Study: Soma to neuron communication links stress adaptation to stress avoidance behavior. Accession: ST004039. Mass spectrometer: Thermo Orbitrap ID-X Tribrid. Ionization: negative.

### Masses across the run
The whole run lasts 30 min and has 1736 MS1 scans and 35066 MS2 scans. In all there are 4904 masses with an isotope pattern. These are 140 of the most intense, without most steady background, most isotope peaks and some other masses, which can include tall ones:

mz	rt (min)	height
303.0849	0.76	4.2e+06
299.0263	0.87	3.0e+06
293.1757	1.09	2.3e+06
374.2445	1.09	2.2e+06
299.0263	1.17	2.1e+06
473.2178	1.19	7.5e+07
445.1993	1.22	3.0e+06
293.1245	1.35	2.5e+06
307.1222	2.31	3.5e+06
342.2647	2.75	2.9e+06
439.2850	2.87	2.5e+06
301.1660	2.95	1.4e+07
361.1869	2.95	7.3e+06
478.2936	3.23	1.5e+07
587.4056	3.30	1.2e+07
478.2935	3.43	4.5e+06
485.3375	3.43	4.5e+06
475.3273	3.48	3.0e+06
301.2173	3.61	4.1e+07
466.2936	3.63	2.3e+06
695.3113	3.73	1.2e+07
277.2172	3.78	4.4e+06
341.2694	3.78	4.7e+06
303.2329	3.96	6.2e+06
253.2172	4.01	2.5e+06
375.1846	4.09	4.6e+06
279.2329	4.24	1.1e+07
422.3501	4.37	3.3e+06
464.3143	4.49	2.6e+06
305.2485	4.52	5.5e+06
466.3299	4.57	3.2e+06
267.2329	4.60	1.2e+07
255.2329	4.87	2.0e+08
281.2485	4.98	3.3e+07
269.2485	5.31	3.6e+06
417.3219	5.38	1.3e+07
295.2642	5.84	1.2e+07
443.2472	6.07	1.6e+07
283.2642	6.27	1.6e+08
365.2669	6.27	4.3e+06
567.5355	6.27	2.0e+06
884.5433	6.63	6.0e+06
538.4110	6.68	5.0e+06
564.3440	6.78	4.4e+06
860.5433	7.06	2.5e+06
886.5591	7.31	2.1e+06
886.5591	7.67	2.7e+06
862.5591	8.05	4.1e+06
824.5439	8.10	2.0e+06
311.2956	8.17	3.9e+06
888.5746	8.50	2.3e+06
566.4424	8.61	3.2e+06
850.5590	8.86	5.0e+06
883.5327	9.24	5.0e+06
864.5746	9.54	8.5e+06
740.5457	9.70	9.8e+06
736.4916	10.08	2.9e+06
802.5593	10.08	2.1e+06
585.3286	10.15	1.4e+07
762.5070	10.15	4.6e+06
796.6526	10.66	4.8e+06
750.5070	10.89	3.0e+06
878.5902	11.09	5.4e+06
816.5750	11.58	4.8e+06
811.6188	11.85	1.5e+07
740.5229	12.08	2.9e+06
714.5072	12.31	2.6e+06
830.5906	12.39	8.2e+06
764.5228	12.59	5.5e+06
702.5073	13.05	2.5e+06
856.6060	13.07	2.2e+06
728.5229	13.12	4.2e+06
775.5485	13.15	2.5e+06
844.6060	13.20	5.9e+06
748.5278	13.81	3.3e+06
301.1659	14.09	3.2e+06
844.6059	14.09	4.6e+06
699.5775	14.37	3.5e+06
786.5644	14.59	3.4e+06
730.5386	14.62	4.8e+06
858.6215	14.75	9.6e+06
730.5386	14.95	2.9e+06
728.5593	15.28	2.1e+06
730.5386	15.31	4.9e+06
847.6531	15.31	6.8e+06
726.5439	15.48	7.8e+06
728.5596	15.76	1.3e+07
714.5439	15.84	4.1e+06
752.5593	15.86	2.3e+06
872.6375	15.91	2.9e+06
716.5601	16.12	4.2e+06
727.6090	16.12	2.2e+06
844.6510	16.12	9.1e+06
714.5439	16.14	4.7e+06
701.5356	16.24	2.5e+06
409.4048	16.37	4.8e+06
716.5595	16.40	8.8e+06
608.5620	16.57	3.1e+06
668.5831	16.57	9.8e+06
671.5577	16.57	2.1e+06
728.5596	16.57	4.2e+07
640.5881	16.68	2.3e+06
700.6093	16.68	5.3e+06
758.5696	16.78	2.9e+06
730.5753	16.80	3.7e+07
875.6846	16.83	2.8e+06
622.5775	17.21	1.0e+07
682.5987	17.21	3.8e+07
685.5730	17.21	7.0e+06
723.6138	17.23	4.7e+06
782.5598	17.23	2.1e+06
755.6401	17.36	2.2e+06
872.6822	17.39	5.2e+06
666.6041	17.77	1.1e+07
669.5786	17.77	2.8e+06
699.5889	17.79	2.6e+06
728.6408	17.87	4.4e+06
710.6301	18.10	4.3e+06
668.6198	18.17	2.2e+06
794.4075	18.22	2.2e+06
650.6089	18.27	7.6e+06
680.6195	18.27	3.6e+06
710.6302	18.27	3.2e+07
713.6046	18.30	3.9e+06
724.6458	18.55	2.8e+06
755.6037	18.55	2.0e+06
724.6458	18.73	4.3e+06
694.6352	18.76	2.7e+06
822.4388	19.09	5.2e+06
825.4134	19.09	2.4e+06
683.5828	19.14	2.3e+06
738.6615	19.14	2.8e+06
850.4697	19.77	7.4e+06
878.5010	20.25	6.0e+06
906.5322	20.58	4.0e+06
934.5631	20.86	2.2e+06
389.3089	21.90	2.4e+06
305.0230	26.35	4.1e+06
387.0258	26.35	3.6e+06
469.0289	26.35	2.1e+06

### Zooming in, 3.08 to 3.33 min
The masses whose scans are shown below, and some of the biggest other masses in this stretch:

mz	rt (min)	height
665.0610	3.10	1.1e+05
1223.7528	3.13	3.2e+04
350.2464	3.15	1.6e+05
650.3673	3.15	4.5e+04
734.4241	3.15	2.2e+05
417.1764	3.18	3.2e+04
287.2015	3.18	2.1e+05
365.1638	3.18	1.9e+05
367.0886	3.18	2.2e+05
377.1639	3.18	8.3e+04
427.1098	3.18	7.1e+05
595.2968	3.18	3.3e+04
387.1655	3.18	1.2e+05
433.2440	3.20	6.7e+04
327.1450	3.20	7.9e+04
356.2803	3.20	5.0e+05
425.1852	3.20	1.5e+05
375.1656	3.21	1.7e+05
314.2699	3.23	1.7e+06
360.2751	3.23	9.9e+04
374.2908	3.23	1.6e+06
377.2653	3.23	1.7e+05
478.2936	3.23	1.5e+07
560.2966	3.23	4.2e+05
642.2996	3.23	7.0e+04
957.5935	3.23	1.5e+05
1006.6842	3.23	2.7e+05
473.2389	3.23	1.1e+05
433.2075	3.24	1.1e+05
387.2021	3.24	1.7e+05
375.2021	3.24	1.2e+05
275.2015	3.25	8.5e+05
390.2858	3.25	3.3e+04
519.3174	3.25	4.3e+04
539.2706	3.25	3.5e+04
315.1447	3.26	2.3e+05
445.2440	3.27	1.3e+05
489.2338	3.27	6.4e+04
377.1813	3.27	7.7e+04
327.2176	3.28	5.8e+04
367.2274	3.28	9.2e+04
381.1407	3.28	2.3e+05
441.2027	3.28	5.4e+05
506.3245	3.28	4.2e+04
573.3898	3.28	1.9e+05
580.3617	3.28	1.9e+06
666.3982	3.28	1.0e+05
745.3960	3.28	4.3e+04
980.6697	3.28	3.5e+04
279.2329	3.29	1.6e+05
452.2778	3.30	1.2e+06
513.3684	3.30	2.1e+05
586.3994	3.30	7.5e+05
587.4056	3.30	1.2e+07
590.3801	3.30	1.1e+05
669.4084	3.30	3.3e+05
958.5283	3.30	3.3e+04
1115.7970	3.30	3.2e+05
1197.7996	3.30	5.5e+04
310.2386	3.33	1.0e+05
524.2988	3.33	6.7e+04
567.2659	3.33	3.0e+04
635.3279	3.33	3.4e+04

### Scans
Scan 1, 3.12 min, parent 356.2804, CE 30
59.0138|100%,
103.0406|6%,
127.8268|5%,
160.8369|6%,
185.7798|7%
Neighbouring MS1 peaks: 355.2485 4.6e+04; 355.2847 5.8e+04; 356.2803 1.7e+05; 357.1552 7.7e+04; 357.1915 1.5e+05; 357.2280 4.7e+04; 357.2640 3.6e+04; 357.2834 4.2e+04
Ion formula C20H38NO4-; adduct and structure open.
Peaks: 59.0138 C2H3O2-; 103.0406 C4H7O3-

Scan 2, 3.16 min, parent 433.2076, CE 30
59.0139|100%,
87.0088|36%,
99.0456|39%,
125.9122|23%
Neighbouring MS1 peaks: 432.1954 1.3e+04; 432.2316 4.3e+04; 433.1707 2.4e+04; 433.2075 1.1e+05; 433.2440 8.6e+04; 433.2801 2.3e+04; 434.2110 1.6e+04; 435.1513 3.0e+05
Best ion formula, uncertain: C20H33O10-. The spectrum may be mixed.
Peaks: 59.0139 C2H3O2-; 87.0088 C3H3O3-; 99.0456 C5H7O2-

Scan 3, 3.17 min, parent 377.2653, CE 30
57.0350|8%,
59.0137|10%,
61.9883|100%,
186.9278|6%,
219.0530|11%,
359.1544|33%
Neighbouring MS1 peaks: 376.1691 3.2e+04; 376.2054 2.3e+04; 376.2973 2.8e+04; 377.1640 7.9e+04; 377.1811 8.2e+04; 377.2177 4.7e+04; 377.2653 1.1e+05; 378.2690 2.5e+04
No confident formula. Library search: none. The spectrum may be mixed.

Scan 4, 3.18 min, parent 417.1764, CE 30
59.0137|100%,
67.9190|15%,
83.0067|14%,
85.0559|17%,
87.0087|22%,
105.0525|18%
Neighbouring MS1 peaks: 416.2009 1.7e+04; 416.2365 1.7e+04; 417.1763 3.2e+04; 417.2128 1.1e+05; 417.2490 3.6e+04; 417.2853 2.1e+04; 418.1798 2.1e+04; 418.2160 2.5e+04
No confident formula. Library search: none. The spectrum may be mixed.

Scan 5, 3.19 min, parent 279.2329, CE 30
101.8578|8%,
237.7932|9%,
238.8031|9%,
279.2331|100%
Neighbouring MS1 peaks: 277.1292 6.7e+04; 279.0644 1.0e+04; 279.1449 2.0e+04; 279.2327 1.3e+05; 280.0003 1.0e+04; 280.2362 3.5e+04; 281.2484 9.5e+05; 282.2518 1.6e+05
Best ion formula, uncertain: C18H31O2-. Another ion of the same compound would help confirm this.

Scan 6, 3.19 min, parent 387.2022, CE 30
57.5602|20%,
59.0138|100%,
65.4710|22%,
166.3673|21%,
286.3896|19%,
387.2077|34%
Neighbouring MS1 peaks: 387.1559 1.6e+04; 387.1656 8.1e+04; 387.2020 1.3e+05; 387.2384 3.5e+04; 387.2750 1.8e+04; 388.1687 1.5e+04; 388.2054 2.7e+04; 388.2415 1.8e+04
Ion formula C19H31O8-; adduct and structure open. This scan alone may not settle the call. The spectrum may be mixed.
Peaks: 59.0138 C2H3O2-

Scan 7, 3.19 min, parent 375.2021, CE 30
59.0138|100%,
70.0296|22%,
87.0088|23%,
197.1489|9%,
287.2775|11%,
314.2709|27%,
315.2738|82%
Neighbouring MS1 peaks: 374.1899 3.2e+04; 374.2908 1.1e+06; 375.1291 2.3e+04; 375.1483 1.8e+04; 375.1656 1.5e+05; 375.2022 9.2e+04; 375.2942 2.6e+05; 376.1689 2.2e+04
Ion formula C18H31O8-; adduct and structure open. This scan alone may not settle the call. Much of the strong signal is not assigned to this ion. The spectrum may be mixed.

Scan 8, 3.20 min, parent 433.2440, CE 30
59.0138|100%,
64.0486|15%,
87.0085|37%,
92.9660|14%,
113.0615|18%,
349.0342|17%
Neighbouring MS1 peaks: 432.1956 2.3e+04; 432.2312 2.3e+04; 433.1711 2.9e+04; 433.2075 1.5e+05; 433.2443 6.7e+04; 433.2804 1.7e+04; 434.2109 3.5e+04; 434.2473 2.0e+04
Best ion formula, uncertain: C21H37O9-. This scan alone may not settle the call. The spectrum may be mixed.
Peaks: 59.0138 C2H3O2-; 87.0085 C3H3O3-; 113.0615 C6H9O2-

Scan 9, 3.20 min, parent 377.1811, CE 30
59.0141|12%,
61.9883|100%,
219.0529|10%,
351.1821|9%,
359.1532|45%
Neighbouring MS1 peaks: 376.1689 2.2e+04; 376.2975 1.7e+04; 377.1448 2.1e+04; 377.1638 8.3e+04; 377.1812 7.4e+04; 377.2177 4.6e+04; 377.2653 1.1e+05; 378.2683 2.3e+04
Best ion formula, uncertain: C17H29O9-. Another ion of the same compound would help confirm this. Much of the strong signal is not assigned to this ion. The spectrum may be mixed.

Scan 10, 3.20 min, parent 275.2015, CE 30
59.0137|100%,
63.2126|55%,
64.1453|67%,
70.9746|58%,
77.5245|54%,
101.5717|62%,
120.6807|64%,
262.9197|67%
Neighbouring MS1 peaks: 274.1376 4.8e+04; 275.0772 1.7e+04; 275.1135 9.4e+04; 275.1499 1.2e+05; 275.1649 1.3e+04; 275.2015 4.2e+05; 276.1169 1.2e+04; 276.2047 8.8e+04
Ion formula C18H27O2-; adduct and structure open. This scan alone may not settle the call. Much of the strong signal is not assigned to this ion.

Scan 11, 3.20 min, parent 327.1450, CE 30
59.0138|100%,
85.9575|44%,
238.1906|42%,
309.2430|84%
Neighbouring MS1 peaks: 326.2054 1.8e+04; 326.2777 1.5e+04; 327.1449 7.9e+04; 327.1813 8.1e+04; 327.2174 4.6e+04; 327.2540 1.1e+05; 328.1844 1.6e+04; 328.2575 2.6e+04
Ion formula C16H23O7-; adduct and structure open. This scan alone may not settle the call. The spectrum may be mixed.

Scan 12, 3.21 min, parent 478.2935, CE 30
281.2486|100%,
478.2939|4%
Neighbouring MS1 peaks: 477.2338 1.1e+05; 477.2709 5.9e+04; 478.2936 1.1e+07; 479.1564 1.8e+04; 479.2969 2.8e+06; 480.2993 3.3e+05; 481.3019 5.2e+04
Likely formula C23H46NO7P ([M-H]-, ion C23H45NO7P-). Class: Glycerophospholipids.
Peaks: 281.2486 C18H33O2-; 478.2939 C23H45NO7P- (precursor)

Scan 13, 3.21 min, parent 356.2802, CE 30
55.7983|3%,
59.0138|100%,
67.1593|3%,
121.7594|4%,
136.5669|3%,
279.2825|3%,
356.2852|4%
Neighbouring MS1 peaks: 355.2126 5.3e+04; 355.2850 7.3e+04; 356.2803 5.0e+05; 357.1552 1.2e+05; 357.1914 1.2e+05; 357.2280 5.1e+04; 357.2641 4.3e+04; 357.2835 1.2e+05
Ion formula C20H38NO4-; adduct and structure open. This scan alone may not settle the call.
Peaks: 59.0138 C2H3O2-

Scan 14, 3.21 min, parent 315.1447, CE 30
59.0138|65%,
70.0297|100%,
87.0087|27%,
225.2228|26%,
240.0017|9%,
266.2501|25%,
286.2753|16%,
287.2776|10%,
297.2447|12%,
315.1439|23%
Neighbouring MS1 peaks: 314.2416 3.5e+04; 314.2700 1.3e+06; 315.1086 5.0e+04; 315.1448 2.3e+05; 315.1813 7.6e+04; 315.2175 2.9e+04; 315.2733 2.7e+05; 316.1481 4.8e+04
Best ion formula, uncertain: C15H23O7-. This scan alone may not settle the call. The spectrum may be mixed.

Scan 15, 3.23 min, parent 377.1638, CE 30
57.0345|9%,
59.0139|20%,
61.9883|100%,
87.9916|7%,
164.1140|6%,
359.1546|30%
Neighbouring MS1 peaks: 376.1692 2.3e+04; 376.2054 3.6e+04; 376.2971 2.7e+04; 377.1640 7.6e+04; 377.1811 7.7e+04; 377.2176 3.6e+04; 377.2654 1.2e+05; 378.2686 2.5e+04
No confident formula. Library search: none. The spectrum may be mixed.

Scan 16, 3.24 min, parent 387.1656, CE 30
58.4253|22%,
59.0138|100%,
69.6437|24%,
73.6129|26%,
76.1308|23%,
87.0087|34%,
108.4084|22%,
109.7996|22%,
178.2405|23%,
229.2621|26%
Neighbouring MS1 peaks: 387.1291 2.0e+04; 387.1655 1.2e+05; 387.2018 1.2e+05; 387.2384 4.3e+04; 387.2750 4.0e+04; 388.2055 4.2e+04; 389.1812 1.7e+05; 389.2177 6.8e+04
Ion formula C18H27O9-; adduct and structure open. Much of the strong signal is not assigned to this ion. The spectrum may be mixed.

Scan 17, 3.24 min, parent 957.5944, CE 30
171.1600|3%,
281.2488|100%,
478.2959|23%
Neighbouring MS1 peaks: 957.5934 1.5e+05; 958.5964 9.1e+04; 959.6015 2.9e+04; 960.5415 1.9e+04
Elutes with scan 12, and together they fit one molecule, C23H46NO7P, as [M-H]- there and [2M-H]- here. The ion is then C46H91N2O14P2-.
Peaks: 281.2488 C18H33O2-; 478.2959 C30H40NO4-

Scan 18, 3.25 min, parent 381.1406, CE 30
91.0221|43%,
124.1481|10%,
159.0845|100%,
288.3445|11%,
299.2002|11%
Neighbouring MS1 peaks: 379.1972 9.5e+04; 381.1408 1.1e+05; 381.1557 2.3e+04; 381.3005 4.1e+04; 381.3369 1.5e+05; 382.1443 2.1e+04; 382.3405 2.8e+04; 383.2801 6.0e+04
Candidate ion formulas, none certain: C19H26ClN2O2S- 0.45. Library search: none. The spectrum may be mixed.

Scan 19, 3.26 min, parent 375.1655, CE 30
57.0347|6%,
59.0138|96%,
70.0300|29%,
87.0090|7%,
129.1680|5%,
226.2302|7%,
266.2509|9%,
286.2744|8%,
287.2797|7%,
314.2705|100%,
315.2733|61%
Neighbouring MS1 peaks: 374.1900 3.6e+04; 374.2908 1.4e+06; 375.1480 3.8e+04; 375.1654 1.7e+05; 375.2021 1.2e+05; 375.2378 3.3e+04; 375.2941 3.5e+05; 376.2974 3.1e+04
Ion formula C17H27O9-; adduct and structure open. This scan alone may not settle the call. Much of the strong signal is not assigned to this ion. The spectrum may be mixed.

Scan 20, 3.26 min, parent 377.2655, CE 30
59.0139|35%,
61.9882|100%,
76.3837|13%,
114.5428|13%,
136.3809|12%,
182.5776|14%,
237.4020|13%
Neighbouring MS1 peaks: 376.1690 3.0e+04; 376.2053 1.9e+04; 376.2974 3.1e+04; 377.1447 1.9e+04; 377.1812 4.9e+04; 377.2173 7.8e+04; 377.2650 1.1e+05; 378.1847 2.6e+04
Best ion formula, uncertain: C21H38NaO4-. Another ion of the same compound would help confirm this. Much of the strong signal is not assigned to this ion. The spectrum may be mixed.

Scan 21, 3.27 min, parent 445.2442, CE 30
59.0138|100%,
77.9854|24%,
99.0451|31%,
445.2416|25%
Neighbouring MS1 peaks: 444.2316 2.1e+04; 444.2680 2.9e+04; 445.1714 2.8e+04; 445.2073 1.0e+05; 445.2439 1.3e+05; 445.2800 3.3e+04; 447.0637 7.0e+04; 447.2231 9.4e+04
Best ion formula, uncertain: C22H37O9-. This scan alone may not settle the call. The spectrum may be mixed.
Peaks: 59.0138 C2H3O2-; 99.0451 C5H7O2-; 445.2416 C22H37O9- (precursor)

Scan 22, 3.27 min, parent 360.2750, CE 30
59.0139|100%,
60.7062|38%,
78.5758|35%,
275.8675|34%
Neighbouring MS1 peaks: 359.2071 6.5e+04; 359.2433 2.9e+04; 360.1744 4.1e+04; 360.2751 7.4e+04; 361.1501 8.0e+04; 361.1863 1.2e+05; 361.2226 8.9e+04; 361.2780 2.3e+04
Ion formula C19H38NO5-; adduct and structure open. This scan alone may not settle the call. Much of the strong signal is not assigned to this ion.

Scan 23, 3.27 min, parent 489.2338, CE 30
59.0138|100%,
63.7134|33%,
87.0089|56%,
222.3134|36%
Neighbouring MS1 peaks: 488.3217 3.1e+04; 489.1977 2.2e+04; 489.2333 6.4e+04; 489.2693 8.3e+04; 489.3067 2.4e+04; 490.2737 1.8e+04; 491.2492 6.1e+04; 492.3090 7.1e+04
Best ion formula, uncertain: C23H37O11-. Another ion of the same compound would help confirm this. The spectrum may be mixed.
Peaks: 59.0138 C2H3O2-; 87.0089 C3H3O3-

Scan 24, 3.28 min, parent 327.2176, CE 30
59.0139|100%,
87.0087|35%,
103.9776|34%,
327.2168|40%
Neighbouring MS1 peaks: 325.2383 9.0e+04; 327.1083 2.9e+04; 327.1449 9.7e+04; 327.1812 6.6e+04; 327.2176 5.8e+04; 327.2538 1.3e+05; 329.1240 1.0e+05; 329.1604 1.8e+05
Best ion formula, uncertain: C18H31O5-. The spectrum may be mixed.
Peaks: 59.0139 C2H3O2-; 87.0087 C3H3O3-; 327.2168 C18H31O5- (precursor)

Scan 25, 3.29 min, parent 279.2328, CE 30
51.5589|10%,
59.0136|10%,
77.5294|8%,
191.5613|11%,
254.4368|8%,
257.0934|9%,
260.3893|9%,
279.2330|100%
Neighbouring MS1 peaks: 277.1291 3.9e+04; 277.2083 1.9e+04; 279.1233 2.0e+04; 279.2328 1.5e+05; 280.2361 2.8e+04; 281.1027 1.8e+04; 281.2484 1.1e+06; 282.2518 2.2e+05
Ion formula C18H31O2-; adduct and structure open. Another ion of the same compound would help confirm this.

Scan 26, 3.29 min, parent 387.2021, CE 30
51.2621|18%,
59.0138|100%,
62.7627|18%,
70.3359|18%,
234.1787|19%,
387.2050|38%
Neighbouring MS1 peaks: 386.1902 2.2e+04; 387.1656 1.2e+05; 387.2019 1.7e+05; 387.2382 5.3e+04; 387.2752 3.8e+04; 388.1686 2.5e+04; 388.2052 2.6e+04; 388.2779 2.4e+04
Ion formula C19H31O8-; adduct and structure open. This scan alone may not settle the call. The spectrum may be mixed.
Peaks: 59.0138 C2H3O2-; 387.2050 C19H31O8- (precursor)

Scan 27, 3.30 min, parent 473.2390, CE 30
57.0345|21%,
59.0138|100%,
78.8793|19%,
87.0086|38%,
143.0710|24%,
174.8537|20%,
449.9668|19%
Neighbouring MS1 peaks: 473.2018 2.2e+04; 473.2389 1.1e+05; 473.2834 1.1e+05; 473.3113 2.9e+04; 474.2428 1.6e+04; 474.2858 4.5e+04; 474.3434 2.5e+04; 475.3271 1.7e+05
Best ion formula, uncertain: C23H37O10-. Another ion of the same compound would help confirm this. The spectrum may be mixed.
Peaks: 57.0345 C3H5O-; 59.0138 C2H3O2-; 87.0086 C3H3O3-; 143.0710 C7H11O3-

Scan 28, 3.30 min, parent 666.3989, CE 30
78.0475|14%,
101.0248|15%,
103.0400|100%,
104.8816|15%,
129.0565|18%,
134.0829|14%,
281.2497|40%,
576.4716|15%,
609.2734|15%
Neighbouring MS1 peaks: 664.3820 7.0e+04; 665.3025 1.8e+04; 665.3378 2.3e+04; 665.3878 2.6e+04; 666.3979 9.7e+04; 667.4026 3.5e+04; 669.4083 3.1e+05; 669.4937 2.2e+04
No confident formula. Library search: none.

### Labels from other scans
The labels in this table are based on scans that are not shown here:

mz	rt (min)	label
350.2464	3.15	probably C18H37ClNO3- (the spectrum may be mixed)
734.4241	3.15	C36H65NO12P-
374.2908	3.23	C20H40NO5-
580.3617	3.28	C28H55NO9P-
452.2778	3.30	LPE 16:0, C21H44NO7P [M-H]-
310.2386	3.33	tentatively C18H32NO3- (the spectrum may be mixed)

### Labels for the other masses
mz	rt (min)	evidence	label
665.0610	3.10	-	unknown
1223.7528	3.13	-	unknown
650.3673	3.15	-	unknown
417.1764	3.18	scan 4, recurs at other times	unknown (perhaps background, or a peak's tail)
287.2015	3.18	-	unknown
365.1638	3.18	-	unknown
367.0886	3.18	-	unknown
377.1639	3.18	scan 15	unknown
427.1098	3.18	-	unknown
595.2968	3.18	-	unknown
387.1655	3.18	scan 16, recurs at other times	probably C18H27O9- (the spectrum may be mixed) (perhaps background, or a peak's tail)
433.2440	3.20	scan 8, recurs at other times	tentatively C21H37O9- (the spectrum may be mixed) (perhaps background, or a peak's tail)
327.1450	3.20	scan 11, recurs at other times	probably C16H23O7- (the spectrum may be mixed) (perhaps background, or a peak's tail)
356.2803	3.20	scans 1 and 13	C20H38NO4-
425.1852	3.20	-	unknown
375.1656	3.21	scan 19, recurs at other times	probably C17H27O9- (the spectrum may be mixed) (perhaps background, or a peak's tail)
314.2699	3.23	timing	probably [M-H]- of the molecule that gives 360.2751 (C18H37NO3)
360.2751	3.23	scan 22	probably C19H38NO5- (the spectrum may be mixed), which with 314.2699 fits [M+HCOO]- of C18H37NO3
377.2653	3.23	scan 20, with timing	tentatively C21H38NaO4- (the spectrum may be mixed), though it may just be [M+NO3]- of the molecule that gives 360.2751 (C18H37NO3)
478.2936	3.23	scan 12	probably C23H46NO7P [M-H]-
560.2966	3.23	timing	probably [M-H+CH3COONa]- of the molecule that gives 478.2936 (C23H46NO7P)
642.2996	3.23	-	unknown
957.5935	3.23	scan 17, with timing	probably [2M-H]- of the molecule that gives 478.2936 (C23H46NO7P)
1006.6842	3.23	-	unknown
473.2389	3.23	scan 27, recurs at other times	tentatively C23H37O10- (the spectrum may be mixed) (perhaps background, or a peak's tail)
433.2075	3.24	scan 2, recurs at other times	tentatively C20H33O10- (the spectrum may be mixed) (perhaps background, or a peak's tail)
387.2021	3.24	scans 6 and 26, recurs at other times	probably C19H31O8- (the spectrum may be mixed) (perhaps background, or a peak's tail)
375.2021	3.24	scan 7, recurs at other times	probably C18H31O8- (the spectrum may be mixed) (perhaps background, or a peak's tail)
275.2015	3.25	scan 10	probably C18H27O2- (the spectrum may be mixed)
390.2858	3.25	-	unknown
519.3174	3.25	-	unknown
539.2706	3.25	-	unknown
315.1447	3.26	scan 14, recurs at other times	tentatively C15H23O7- (the spectrum may be mixed) (perhaps background, or a peak's tail)
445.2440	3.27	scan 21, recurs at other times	tentatively C22H37O9- (the spectrum may be mixed) (perhaps background, or a peak's tail)
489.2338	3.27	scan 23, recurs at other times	tentatively C23H37O11- (the spectrum may be mixed) (perhaps background, or a peak's tail)
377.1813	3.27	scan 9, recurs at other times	tentatively C17H29O9- (the spectrum may be mixed) (perhaps background, or a peak's tail)
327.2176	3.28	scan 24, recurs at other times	tentatively C18H31O5- (the spectrum may be mixed) (perhaps background, or a peak's tail)
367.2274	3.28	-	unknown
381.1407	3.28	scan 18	unknown
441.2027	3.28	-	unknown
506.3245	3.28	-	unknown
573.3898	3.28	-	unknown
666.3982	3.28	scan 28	unknown
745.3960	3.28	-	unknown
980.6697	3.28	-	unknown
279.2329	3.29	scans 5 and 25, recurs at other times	tentatively C18H31O2- (perhaps background, or a peak's tail)
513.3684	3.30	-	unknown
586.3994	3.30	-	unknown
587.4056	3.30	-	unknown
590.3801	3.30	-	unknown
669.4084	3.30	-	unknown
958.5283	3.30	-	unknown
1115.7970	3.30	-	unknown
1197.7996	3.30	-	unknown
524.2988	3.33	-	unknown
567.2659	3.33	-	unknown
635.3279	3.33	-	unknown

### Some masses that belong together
- At 3.23 min, 3 masses probably come from one molecule, C23H46NO7P: 478.2936 [M-H]-, 560.2966 [M-H+CH3COONa]- and 957.5935 [2M-H]-.
- At 3.23 min, 2 masses probably come from one molecule, C18H37NO3: 360.2751 [M+HCOO]- and 314.2699 [M-H]-.